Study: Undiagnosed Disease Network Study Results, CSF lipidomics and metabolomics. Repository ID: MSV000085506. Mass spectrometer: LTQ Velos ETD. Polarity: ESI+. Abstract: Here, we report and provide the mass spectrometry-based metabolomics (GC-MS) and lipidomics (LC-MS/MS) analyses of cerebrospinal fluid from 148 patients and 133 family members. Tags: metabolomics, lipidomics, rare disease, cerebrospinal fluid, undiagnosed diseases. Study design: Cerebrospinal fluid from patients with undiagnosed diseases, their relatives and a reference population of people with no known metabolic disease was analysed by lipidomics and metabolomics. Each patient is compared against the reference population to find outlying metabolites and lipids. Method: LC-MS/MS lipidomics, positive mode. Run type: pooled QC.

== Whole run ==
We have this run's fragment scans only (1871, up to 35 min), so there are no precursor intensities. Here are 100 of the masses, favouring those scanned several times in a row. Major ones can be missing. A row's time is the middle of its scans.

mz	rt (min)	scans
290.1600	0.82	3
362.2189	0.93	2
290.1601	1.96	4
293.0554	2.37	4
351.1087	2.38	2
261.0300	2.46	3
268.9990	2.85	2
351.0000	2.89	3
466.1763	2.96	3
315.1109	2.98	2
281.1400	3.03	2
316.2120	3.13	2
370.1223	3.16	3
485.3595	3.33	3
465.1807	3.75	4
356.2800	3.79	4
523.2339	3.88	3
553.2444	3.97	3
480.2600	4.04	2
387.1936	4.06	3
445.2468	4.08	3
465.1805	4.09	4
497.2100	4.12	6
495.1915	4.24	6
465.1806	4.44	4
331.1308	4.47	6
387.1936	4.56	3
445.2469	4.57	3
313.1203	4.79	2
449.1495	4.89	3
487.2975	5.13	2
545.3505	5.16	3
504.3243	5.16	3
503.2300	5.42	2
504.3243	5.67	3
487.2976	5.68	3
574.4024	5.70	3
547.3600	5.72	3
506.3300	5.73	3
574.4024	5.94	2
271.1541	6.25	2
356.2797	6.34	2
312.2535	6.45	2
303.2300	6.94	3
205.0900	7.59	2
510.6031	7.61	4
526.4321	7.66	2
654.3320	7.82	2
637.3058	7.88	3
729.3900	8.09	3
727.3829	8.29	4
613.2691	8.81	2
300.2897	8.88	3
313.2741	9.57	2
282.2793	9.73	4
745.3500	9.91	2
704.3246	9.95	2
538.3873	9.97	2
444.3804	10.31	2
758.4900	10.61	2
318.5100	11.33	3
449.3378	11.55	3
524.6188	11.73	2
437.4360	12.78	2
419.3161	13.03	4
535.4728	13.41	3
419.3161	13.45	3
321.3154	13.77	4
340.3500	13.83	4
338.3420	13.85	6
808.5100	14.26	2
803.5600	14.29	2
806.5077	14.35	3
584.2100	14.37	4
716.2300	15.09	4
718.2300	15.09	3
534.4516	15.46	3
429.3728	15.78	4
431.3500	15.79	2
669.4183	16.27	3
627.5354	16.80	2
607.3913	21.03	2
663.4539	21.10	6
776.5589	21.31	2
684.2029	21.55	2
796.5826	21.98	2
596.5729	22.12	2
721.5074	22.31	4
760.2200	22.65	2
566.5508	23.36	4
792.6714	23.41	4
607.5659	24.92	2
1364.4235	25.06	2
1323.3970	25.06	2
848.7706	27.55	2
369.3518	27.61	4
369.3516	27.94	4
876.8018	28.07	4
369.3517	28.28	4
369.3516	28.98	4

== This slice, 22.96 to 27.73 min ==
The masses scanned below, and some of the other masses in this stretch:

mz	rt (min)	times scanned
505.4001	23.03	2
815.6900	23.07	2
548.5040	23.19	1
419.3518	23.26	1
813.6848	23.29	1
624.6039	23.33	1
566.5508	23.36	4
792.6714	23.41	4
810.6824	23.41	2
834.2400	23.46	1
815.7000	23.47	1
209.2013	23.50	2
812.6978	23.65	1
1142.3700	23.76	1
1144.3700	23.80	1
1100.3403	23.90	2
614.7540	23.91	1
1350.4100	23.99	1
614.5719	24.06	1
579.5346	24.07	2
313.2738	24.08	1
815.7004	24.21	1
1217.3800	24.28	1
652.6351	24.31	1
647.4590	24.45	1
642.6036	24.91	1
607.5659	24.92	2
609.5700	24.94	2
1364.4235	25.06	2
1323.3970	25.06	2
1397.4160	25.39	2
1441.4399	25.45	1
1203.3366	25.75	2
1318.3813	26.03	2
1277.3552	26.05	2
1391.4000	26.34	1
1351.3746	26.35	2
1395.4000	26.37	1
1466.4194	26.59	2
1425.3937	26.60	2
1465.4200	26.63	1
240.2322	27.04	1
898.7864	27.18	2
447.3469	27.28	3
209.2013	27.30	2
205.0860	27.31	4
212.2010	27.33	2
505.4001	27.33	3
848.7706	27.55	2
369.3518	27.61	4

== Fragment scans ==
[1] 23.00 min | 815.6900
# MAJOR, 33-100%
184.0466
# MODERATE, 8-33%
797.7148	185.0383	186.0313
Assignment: Tentative composition C47H94N2O6P+. What was isolated is the M+2 isotope of that ion.

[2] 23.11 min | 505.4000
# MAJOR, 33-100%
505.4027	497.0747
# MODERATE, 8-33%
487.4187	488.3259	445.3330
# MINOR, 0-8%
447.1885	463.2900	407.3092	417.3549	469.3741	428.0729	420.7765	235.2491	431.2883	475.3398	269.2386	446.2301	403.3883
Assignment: Tentative composition C30H53N2O4+. A better scan would help confirm this.

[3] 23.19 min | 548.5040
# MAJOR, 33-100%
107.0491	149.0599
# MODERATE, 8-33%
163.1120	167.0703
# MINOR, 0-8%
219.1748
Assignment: [M+NH4]+ of C35H62O3; probably Irganox 1076, CCCCCCCCCCCCCCCCCCOC(=O)CCc1cc(C(C)(C)C)c(O)c(C(C)(C)C)c1 or a near isomer. Estimated probability 0.81. Class: Fatty Acyls.
Peak formulas, by exact mass: m/z 107.0491 C7H7O+; m/z 149.0599 C9H9O2+; m/z 163.1120 C11H15O+; m/z 167.0703 C9H11O3+; m/z 219.1748 C15H23O+

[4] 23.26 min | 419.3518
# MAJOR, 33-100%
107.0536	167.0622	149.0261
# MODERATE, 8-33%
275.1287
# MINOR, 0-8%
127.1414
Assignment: Tentative composition C27H47O3+. A better scan would help confirm this. Much of the strong signal is not assigned to this ion.

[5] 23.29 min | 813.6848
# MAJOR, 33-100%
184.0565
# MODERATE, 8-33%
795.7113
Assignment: Tentative composition C47H94N2O6P+. A better scan would help confirm this. Much of the strong signal is not assigned to this ion.

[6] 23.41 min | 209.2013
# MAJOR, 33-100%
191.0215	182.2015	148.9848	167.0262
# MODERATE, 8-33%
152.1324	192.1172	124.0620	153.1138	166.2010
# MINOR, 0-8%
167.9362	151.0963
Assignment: The ion is C13H25N2+. A better scan would help confirm this.

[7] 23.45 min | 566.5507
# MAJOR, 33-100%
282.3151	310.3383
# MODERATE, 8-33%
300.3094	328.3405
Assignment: The ion is C36H72NO3+. A better scan would help confirm this. Much of the strong signal is not assigned to this ion.

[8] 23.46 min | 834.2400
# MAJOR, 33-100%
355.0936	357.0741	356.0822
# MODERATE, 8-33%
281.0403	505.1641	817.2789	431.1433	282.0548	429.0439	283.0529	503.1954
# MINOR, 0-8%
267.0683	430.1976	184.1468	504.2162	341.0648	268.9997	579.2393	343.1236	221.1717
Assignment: Likely siloxane background ion. A better scan would help confirm this. Estimated probability 0.93.

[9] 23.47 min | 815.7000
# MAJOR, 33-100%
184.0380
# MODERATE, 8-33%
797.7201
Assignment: Likely the lipid SM 42:1;O2 (C47H95N2O6P, [M+H]+). A better scan would help confirm this. Estimated probability 0.75.
Peak formulas, by exact mass: m/z 184.0380 C4H11NO5P+

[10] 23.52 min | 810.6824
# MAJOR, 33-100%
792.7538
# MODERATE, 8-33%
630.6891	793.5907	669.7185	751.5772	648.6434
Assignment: Tentative composition C48H92NO8+. Much of the strong signal is not assigned to this ion.

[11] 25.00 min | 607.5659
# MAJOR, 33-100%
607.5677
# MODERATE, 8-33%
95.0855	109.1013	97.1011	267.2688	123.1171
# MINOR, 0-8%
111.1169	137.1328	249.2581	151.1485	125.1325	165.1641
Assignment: The ion is C39H75O4+. Estimated probability 1.00. Class: Glycerolipids.
Peak formulas, by exact mass: m/z 95.0855 C7H11+; m/z 97.1011 C7H13+; m/z 109.1013 C8H13+; m/z 111.1169 C8H15+; m/z 123.1171 C9H15+; m/z 125.1325 C9H17+; m/z 137.1328 C10H17+; m/z 151.1485 C11H19+; m/z 165.1641 C12H21+; m/z 249.2581 C18H33+; m/z 267.2688 C18H35O+; m/z 607.5677 C39H75O4+ precursor

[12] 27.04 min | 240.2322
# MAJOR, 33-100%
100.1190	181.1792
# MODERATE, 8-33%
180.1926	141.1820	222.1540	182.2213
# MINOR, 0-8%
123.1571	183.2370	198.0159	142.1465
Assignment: Tentative composition C15H30NO+. A better scan would help confirm this.

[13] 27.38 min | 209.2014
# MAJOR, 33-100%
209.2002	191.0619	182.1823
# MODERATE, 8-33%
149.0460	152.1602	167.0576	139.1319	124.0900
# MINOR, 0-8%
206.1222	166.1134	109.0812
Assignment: The ion is C13H25N2+. A better scan would help confirm this.

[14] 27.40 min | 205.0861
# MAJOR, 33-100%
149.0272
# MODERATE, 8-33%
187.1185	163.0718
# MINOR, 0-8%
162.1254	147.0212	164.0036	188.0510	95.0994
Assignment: Tentative composition C12H13O3+. A better scan would help confirm this. Much of the strong signal is not assigned to this ion.

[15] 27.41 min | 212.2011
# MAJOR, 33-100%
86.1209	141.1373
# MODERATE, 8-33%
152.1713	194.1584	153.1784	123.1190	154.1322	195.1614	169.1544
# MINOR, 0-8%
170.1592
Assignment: Tentative composition C13H26NO+. Much of the strong signal is not assigned to this ion.

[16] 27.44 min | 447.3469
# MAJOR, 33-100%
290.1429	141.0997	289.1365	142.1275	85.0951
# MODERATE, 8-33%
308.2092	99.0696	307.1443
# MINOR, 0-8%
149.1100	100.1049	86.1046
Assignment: Tentative composition C28H47O4+. A better scan would help confirm this. Much of the strong signal is not assigned to this ion.

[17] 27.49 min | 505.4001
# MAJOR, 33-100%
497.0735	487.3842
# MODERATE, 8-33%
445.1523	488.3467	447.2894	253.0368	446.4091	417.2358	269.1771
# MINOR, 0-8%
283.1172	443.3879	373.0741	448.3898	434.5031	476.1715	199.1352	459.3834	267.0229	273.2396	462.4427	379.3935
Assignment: Tentative composition C30H53N2O4+. A better scan would help confirm this.

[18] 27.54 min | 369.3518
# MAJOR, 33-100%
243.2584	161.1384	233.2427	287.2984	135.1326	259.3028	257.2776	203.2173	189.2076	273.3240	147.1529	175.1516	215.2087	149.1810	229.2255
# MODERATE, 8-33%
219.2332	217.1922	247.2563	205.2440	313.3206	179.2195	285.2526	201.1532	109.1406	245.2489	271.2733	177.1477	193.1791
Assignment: The ion is C27H45+. A better scan would help confirm this. Much of the strong signal is not assigned to this ion.

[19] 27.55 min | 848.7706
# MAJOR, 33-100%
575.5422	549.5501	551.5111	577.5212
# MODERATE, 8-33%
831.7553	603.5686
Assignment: The ion is C53H102NO6+. Estimated probability 0.98. Class: Glycerolipids. A better scan would help confirm this.
Peak formulas, by exact mass: m/z 575.5422 C38H71O3+; m/z 577.5212 C37H69O4+

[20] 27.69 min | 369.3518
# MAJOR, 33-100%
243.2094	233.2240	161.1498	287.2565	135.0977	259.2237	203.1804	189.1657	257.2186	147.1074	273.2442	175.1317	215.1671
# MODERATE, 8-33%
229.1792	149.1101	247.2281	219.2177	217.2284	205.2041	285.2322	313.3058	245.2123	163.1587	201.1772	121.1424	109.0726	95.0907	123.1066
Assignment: Tentative composition C27H45+. A better scan would help confirm this. Much of the strong signal is not assigned to this ion.

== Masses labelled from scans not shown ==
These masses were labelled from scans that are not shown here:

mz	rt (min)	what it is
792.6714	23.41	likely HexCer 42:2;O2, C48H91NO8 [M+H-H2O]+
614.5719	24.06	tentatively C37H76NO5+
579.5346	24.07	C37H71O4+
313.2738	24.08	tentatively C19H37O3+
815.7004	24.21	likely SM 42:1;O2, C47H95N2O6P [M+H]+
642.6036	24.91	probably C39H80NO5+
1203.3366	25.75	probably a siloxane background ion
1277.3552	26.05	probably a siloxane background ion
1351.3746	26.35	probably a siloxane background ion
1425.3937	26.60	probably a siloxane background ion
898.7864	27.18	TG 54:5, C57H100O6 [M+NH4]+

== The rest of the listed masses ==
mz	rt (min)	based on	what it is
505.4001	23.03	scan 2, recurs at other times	tentatively C30H53N2O4+ (perhaps background, or a peak's tail)
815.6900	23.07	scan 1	perhaps an isotope peak of C47H94N2O6P+
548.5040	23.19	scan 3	likely Irganox 1076 or an isomer, C35H62O3 [M+NH4]+, usually a lab contaminant
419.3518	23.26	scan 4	tentatively C27H47O3+ (the spectrum may be mixed)
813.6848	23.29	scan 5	tentatively C47H94N2O6P+ (the spectrum may be mixed)
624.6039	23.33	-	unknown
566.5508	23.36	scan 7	probably C36H72NO3+ (the spectrum may be mixed)
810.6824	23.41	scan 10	tentatively C48H92NO8+ (the spectrum may be mixed)
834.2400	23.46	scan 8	probably a siloxane background ion
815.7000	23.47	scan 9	likely SM 42:1;O2, C47H95N2O6P [M+H]+
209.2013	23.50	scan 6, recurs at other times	probably C13H25N2+ (perhaps background, or a peak's tail)
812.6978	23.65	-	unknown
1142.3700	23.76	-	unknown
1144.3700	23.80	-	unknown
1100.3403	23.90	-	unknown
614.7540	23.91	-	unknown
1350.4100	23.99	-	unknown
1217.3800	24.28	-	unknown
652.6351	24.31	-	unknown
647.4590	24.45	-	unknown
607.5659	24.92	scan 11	C39H75O4+
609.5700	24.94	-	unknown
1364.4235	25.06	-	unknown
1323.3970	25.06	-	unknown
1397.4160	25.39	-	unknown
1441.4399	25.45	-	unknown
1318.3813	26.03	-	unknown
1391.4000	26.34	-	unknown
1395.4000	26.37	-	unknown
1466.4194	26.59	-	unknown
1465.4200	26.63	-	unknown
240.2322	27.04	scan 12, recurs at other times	tentatively C15H30NO+ (perhaps background, or a peak's tail)
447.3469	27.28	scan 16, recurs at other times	tentatively C28H47O4+ (the spectrum may be mixed) (perhaps background, or a peak's tail)
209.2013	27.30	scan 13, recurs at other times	probably C13H25N2+ (perhaps background, or a peak's tail)
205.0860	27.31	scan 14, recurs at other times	tentatively C12H13O3+ (the spectrum may be mixed) (perhaps background, or a peak's tail)
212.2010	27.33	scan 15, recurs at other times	tentatively C13H26NO+ (the spectrum may be mixed) (perhaps background, or a peak's tail)
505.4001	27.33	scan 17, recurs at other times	tentatively C30H53N2O4+ (perhaps background, or a peak's tail)
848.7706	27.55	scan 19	probably C53H102NO6+
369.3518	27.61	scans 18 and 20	probably C27H45+ (the spectrum may be mixed)